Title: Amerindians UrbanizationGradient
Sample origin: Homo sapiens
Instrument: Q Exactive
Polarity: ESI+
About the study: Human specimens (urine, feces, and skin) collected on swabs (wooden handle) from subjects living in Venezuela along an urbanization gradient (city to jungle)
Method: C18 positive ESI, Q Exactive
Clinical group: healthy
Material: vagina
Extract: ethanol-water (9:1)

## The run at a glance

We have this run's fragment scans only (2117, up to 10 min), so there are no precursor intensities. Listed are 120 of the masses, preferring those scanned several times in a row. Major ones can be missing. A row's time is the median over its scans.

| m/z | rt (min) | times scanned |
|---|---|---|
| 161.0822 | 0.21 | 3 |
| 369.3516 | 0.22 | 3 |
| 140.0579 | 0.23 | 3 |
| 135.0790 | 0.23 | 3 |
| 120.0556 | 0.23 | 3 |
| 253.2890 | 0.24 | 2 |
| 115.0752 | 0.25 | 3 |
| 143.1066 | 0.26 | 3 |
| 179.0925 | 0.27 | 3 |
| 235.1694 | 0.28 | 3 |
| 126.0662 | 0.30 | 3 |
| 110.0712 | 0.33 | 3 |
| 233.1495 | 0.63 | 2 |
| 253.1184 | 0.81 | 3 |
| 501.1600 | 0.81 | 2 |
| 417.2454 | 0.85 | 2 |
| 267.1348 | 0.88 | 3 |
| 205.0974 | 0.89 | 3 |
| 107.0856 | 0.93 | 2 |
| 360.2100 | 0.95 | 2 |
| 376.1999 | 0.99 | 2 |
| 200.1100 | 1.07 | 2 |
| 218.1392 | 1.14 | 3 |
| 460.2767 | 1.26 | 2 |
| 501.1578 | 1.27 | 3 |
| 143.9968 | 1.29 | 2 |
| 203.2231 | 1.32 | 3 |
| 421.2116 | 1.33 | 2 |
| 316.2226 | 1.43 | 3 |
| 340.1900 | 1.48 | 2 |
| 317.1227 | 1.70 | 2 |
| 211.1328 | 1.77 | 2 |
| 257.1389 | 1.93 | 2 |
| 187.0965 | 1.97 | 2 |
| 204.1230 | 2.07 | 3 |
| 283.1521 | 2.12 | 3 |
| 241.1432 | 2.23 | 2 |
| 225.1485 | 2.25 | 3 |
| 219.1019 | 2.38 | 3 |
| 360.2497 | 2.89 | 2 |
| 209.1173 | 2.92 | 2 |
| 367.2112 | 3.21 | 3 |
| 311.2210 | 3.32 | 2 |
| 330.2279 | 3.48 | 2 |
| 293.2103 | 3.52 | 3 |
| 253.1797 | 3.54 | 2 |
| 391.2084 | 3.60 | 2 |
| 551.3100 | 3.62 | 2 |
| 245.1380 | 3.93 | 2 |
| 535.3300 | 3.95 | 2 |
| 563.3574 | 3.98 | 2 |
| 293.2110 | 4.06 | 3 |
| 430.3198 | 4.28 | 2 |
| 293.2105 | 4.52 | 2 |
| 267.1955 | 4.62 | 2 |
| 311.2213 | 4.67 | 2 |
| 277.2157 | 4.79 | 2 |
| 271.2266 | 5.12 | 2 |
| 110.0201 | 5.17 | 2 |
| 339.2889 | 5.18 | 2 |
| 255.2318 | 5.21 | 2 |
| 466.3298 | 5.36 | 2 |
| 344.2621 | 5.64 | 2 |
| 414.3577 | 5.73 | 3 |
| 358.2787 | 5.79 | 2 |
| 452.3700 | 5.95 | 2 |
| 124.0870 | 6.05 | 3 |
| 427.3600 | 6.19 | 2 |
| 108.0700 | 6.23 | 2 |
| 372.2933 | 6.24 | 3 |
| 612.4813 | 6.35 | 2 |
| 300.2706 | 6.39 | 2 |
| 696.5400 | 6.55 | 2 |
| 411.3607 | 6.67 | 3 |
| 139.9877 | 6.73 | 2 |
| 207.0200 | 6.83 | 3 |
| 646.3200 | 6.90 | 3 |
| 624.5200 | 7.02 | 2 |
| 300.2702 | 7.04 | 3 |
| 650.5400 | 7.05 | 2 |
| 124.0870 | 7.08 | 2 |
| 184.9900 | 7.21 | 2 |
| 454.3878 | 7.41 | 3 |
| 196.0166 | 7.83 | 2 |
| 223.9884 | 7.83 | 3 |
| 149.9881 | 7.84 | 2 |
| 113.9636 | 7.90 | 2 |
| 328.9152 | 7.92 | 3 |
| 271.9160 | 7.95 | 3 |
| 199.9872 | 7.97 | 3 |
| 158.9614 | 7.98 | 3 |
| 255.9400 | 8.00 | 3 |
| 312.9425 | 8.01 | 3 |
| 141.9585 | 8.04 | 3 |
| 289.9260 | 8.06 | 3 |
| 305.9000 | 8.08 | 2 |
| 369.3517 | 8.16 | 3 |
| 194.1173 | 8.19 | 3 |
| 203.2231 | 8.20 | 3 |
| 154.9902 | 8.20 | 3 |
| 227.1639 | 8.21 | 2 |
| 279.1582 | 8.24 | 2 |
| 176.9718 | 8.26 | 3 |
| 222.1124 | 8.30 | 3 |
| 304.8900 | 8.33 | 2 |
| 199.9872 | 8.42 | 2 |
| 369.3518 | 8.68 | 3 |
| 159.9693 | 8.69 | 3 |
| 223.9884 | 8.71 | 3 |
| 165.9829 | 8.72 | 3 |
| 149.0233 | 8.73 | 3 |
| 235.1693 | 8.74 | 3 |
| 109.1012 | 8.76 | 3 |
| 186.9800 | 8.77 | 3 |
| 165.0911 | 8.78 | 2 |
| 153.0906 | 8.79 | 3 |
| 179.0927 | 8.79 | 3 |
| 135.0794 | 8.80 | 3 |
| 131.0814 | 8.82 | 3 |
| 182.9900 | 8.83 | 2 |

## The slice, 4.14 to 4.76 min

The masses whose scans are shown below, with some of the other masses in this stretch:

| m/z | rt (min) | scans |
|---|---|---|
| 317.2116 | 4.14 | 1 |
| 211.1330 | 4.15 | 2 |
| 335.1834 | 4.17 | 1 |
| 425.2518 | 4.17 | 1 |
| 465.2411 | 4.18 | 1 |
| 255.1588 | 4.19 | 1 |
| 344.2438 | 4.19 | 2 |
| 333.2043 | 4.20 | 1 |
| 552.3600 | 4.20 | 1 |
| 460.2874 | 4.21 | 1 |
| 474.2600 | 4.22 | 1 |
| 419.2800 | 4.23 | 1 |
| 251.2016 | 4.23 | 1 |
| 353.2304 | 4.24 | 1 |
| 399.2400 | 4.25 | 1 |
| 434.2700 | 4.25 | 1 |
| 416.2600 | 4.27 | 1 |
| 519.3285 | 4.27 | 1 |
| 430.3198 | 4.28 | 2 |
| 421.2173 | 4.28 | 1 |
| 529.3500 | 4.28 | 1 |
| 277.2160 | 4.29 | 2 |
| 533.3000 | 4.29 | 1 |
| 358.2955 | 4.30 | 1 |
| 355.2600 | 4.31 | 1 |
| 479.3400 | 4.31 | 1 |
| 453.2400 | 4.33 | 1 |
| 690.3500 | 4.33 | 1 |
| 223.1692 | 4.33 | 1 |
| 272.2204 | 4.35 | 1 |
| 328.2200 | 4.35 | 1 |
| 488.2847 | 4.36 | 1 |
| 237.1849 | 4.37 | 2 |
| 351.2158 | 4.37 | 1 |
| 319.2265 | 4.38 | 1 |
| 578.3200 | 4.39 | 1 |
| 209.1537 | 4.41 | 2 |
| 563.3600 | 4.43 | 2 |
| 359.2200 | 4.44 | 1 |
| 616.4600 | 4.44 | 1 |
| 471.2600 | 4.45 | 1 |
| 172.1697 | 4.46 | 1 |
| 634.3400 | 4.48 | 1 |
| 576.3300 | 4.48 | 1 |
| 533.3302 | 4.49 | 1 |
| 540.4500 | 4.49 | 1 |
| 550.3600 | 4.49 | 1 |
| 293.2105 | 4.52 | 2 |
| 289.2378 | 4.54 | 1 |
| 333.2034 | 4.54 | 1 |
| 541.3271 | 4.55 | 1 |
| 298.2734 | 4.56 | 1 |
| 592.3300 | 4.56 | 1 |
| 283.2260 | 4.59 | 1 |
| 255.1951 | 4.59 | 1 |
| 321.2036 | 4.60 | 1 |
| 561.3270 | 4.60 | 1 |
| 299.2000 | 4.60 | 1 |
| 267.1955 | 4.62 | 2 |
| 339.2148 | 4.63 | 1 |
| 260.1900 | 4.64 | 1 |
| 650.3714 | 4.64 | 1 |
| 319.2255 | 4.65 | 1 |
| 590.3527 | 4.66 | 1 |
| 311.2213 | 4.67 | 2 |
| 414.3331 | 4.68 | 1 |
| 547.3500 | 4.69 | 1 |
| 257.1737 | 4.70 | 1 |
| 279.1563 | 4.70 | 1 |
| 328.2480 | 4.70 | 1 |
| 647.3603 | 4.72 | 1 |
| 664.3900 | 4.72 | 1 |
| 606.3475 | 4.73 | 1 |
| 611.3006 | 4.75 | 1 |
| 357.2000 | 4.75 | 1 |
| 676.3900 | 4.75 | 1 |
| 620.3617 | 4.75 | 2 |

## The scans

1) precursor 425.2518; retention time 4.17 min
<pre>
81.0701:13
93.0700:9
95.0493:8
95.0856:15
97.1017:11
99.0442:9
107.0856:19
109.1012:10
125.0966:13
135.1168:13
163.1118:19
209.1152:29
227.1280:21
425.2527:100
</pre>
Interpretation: Ion C21H38NaO7+, likely [M+Na]+ of C21H38O7; structure open.

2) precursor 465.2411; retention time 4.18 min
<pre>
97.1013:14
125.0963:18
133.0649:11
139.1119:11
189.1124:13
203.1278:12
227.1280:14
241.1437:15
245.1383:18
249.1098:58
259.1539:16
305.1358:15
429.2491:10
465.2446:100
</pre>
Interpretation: Fragments with one fitting formula: 97.1013 C7H13+.

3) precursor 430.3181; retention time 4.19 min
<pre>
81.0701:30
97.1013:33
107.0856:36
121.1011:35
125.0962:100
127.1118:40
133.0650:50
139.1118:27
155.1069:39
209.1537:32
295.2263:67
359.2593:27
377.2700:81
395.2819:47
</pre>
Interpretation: Neutral losses: H2O + NH3 to 395.2819. Ion C23H44NO6+, likely [M+NH4]+ of C23H40O6; structure open. This scan alone may not settle the call.

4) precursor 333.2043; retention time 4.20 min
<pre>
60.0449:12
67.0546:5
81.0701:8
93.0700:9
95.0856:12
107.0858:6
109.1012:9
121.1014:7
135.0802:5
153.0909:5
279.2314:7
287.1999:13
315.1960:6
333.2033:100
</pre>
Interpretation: Neutral losses: CH2O2 to 287.1999. Fragments with one fitting formula: 109.1012 C8H13+, 95.0856 C7H11+, 93.0700 C7H9+, 81.0701 C6H9+, 60.0449 C2H6NO+.

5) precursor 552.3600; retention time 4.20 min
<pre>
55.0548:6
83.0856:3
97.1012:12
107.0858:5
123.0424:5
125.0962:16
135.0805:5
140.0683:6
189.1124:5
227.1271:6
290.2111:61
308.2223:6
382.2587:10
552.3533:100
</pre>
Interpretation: Fragments with one fitting formula: 107.0858 C8H11+, 97.1012 C7H13+, 83.0856 C6H11+, 55.0548 C4H7+.

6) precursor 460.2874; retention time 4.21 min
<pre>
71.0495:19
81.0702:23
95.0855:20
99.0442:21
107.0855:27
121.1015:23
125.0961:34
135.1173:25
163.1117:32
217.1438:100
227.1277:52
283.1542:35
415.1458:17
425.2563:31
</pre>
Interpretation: Tentative composition C23H42NO8+. This scan alone may not settle the call.

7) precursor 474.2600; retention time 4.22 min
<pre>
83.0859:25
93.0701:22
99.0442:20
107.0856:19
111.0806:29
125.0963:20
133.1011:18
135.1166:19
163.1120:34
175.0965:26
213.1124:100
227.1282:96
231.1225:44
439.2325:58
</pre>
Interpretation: Tentative composition C21H42NNaO7P+. The call may need more than this one scan.

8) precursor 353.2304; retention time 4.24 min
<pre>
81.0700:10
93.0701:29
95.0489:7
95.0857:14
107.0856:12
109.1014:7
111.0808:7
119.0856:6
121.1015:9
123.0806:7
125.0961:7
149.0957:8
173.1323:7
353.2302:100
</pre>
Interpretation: Ion C20H33O5+, likely [M+H]+ of C20H32O5; structure open. This scan alone may not settle the call.

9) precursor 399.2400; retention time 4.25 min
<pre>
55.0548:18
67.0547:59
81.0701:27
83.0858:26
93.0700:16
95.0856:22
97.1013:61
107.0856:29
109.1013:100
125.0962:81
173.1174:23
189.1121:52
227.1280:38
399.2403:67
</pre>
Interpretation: Ion C21H35O7+, likely [M+H]+ of C21H34O7; structure open.

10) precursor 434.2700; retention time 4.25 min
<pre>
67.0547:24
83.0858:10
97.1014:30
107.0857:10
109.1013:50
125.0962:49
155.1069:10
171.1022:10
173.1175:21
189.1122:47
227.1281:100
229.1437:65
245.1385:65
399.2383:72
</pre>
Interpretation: Fragments with one fitting formula: 171.1022 C9H15O3+, 109.1013 C8H13+, 107.0857 C8H11+, 97.1014 C7H13+, 67.0547 C5H7+.

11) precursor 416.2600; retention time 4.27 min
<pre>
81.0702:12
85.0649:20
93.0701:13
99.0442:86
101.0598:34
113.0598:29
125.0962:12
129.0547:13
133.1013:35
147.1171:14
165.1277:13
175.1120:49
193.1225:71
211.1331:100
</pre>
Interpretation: Fragments with one fitting formula: 147.1171 C11H15+, 93.0701 C7H9+, 81.0702 C6H9+.

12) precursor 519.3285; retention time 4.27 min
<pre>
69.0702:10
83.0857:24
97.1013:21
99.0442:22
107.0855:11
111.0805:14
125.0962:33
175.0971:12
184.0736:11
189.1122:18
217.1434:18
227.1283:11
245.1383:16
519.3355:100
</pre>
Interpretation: Fragments with one fitting formula: 107.0855 C8H11+, 97.1013 C7H13+, 83.0857 C6H11+, 69.0702 C5H9+. Formula candidates: C25H47N2O9+, score 0.46; C30H47O7+, score 0.45.

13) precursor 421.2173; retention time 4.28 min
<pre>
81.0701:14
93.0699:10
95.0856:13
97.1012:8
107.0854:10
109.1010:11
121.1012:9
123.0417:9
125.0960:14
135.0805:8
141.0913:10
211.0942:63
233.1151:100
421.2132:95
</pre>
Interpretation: Fragments with one fitting formula: 141.0913 C8H13O2+, 109.1010 C8H13+, 107.0854 C8H11+, 95.0856 C7H11+, 81.0701 C6H9+. Formula candidates: C21H34NaO7+, score 0.08.

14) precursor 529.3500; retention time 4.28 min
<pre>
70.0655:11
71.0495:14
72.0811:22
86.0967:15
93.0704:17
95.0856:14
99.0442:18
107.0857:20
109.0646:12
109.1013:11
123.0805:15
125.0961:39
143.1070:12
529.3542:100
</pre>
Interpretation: Fragments with one fitting formula: 107.0857 C8H11+, 93.0704 C7H9+, 86.0967 C5H12N+, 72.0811 C4H10N+, 71.0495 C4H7O+. Formula candidates: C27H49N2O8+, score 0.11.

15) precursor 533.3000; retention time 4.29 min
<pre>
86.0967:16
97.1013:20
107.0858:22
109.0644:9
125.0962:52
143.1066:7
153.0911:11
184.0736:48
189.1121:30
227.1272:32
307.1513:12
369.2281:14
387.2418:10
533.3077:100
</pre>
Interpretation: Neutral losses: C6H10O4 to 387.2418. Fragments with one fitting formula: 107.0858 C8H11+, 97.1013 C7H13+, 86.0967 C5H12N+.

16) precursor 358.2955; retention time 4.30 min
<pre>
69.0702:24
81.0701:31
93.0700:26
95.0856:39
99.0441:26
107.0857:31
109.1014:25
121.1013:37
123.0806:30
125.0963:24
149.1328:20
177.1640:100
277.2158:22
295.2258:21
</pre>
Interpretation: Tentative composition C20H40NO4+.

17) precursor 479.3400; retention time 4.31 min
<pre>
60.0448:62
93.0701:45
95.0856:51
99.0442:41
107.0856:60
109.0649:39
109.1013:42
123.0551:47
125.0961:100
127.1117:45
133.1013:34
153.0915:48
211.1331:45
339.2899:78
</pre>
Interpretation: Tentative composition C28H47O6+. This scan alone may not settle the call.

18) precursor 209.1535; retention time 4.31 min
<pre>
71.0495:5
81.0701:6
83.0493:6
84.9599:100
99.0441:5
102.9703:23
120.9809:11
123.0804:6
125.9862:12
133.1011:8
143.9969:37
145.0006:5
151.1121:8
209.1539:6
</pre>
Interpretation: Composition C13H21O2+; not identified further. This scan alone may not settle the call. Some main peaks are unassigned, so the spectrum may be mixed.

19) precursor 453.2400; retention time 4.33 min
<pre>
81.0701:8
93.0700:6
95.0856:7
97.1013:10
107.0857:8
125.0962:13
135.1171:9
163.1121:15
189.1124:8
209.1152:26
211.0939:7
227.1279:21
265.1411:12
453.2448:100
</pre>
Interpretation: Fragments with one fitting formula: 163.1121 C11H15O+, 135.1171 C10H15+, 107.0857 C8H11+, 97.1013 C7H13+, 81.0701 C6H9+.

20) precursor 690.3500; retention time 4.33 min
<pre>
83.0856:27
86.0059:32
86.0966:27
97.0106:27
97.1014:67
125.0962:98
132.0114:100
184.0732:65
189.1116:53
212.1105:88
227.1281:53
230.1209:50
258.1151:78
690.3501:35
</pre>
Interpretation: Fragments with one fitting formula: 97.1014 C7H13+, 86.0966 C5H12N+, 83.0856 C6H11+. Formula candidates: C33H56NO12S+, score 0.26.

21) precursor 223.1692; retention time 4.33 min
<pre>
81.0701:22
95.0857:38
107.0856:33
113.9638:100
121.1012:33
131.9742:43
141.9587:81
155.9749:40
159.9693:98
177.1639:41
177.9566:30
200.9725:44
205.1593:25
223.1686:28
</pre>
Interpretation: Neutral losses: H2O to 205.1593, CH2O2 to 177.1639. Tentative composition C14H23O2+.

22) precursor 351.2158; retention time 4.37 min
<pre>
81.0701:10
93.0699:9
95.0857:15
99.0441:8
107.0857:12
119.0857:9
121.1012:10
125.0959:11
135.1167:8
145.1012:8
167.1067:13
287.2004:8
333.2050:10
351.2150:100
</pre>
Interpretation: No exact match. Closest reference: FA 18:3;O2 ([M+H-H2O]+ 293.2111), shifted by +58.0055 (+C2H2O2). (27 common, 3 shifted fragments) That gives C20H31O5+. The formula is firmer than the structure.

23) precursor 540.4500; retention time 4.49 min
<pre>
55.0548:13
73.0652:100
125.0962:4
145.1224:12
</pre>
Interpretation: Tentative composition C28H62NO8+. This scan alone may not settle the call.
Chance of each structure for C28H58O8 [M+NH4]+: Poly THF n7, OCCCCOCCCCOCCCCOCCCCOCCCCOCCCCOCCCCO (0.31); other (0.69)

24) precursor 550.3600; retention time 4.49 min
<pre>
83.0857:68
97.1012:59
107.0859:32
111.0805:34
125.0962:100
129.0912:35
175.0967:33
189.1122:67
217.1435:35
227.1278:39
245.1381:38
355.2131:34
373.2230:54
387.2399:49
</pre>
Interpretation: Ion C27H52NO10+, likely [M+NH4]+ of C27H48O10; structure open. This scan alone may not settle the call.

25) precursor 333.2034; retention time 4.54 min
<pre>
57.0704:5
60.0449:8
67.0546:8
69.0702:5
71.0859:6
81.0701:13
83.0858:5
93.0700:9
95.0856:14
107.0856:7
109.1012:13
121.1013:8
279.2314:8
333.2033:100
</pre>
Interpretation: Ion C18H30NaO4+, likely [M+Na]+ of C18H30O4; structure open.

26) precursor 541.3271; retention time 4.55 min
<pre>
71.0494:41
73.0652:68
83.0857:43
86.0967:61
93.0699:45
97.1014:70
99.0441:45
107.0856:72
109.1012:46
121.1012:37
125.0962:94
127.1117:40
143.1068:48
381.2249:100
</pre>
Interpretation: Fragments with one fitting formula: 109.1012 C8H13+, 107.0856 C8H11+, 97.1014 C7H13+, 86.0967 C5H12N+, 73.0652 C4H9O+.

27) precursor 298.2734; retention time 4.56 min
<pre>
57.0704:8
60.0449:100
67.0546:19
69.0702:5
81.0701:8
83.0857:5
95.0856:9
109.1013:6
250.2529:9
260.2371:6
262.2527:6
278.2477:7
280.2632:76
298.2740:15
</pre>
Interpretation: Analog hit: a known compound | CCCCCCCCCCCCCCCC(=O)NCC(C)O | [M+H]+ | delta -16.0313 | -CH4. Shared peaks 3, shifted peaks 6. Ion C18H36NO2+, neutral C18H35NO2. The link is tentative.

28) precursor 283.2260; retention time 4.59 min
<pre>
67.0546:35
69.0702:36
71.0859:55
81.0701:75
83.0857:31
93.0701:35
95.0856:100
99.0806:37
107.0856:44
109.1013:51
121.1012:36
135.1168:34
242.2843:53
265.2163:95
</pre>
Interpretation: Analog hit: 8-hydroxy-8-(3-octyloxiran-2-yl)octanoic acid | CCCCCCCCC1OC1C(O)CCCCCCC(=O)O | [M+H-H2O]+ | delta -14.0157 | -CH2. (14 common, 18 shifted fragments) That gives C17H31O3+. Treat the relationship as a lead only.

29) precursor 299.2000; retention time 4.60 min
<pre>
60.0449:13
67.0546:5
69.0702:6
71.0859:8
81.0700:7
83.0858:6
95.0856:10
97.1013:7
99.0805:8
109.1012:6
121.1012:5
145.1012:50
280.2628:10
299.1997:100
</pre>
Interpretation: Composition C20H27O2+; not identified further.
Chance of each structure: CC(C)(O)c1ccc2c(c1)CCC1C(C)(C(=O)O)CCCC21C as [M+H-H2O]+ (0.24); C=CCc1ccc2c(c1)CCC1C(C)(C(=O)O)CCCC21C as [M+H]+ (0.05); 3,4-didehydroretinoic acid, CC(C=CC1=C(C)C=CCC1(C)C)=CC=CC(C)=CC(=O)O as [M+H]+ (0.04); other (0.67)

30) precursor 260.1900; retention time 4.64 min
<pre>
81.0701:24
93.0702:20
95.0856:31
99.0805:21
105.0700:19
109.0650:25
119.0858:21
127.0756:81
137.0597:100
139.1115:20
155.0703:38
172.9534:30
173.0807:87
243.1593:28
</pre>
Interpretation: Fragments with one fitting formula: 95.0856 C7H11+, 81.0701 C6H9+.

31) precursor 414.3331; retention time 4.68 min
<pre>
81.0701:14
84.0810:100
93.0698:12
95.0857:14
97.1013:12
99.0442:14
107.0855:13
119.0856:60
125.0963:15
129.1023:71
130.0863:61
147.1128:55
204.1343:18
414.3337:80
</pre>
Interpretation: Fragments with one fitting formula: 147.1128 C6H15N2O2+, 119.0856 C9H11+, 95.0857 C7H11+, 84.0810 C5H10N+, 81.0701 C6H9+. Formula candidates: C22H44N3O4+, score 0.40.

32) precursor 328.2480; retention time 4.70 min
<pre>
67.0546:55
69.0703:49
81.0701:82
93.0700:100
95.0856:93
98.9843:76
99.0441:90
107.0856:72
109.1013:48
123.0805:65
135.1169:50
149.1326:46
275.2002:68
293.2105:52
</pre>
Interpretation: Neutral losses: H2O + NH3 to 293.2105. Tentative composition C18H34NO4+.

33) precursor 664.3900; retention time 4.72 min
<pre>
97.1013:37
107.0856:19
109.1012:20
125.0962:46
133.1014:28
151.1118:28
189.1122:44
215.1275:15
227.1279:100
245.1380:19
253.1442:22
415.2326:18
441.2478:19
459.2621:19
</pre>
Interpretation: Ion C32H58NO13+, likely [M+NH4]+ of C32H54O13; structure open.

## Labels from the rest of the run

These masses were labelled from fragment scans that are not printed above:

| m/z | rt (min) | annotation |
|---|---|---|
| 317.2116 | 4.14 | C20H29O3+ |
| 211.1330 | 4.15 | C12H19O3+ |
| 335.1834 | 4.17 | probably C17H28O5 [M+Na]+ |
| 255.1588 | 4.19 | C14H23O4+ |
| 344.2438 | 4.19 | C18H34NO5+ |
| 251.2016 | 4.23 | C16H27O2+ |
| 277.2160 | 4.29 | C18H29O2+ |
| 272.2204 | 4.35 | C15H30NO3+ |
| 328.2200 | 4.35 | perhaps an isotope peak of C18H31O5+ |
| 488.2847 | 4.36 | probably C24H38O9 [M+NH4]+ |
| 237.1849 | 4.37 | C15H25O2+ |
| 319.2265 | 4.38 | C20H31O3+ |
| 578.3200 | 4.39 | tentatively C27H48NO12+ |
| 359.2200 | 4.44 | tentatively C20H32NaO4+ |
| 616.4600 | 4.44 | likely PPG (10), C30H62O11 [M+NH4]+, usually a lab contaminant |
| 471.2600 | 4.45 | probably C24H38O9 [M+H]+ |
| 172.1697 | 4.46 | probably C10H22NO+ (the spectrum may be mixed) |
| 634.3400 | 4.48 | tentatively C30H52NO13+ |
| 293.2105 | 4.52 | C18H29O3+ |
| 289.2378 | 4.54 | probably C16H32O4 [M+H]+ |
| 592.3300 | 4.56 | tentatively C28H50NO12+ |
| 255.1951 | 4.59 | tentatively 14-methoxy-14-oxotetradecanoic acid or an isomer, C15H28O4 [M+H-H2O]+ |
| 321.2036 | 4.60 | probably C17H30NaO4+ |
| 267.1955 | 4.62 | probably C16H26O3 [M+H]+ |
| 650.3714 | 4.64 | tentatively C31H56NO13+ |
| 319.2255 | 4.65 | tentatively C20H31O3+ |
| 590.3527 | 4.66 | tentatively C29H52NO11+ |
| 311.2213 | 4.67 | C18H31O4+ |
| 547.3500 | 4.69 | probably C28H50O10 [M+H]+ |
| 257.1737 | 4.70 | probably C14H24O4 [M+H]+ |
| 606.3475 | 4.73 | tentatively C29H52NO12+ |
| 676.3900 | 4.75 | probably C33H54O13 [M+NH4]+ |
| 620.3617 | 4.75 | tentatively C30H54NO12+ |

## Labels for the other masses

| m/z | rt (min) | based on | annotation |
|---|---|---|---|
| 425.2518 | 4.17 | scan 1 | probably C21H38O7 [M+Na]+ |
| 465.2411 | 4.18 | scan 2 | unlabelled |
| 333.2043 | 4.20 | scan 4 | unlabelled |
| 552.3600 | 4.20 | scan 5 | unlabelled |
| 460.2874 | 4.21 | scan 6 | tentatively C23H42NO8+ |
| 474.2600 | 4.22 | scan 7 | tentatively C21H42NNaO7P+ |
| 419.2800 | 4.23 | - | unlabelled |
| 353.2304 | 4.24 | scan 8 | probably C20H32O5 [M+H]+ |
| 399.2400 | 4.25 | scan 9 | probably C21H34O7 [M+H]+ |
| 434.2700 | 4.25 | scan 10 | unlabelled |
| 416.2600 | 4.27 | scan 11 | unlabelled |
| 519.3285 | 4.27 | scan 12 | unlabelled |
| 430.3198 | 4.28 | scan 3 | probably C23H40O6 [M+NH4]+ |
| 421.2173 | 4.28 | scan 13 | unlabelled |
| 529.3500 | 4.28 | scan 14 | unlabelled |
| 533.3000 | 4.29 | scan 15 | unlabelled |
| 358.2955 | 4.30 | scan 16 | tentatively C20H40NO4+ |
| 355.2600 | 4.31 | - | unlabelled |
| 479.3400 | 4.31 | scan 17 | tentatively C28H47O6+ |
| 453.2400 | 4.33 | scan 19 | unlabelled |
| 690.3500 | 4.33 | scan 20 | unlabelled |
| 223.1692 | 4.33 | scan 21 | tentatively C14H23O2+ |
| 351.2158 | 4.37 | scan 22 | C20H31O5+ |
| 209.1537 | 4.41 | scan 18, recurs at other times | probably C13H21O2+ (the spectrum may be mixed) (perhaps background, or a peak's tail) |
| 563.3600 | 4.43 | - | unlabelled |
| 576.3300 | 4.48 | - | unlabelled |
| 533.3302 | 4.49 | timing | probably [M+H]+ of the molecule that gives 550.3600 (C27H48O10) |
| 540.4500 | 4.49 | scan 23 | tentatively C28H62NO8+ |
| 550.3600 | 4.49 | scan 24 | probably C27H48O10 [M+NH4]+ |
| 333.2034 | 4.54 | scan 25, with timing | probably C18H30O4 [M+Na]+, though it may just be [M+2Na-H]+ of the molecule that gives 289.2378 (C16H32O4) |
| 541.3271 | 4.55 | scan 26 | unlabelled |
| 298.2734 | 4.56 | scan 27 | probably C18H35NO2 [M+H]+ |
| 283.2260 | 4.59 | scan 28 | C17H31O3+ |
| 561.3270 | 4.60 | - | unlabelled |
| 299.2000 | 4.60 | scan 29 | C20H27O2+ |
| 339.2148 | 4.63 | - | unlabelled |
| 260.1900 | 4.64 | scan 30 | unlabelled |
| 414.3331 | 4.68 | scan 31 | unlabelled |
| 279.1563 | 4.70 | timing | probably [M+Na]+ of the molecule that gives 257.1737 (C14H24O4) |
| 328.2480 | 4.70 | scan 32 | tentatively C18H34NO4+ |
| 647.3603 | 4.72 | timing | probably [M+H]+ of the molecule that gives 664.3900 (C32H54O13) |
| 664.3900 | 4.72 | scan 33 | probably C32H54O13 [M+NH4]+ |
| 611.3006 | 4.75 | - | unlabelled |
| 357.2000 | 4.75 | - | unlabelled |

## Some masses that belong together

- At 4.49 min, 2 masses probably come from one molecule, C27H48O10: 550.3600 [M+NH4]+ and 533.3302 [M+H]+.
- At 4.70 min, 2 masses probably come from one molecule, C14H24O4: 257.1737 [M+H]+ and 279.1563 [M+Na]+.
- At 4.72 min, 2 masses probably come from one molecule, C32H54O13: 664.3900 [M+NH4]+ and 647.3603 [M+H]+.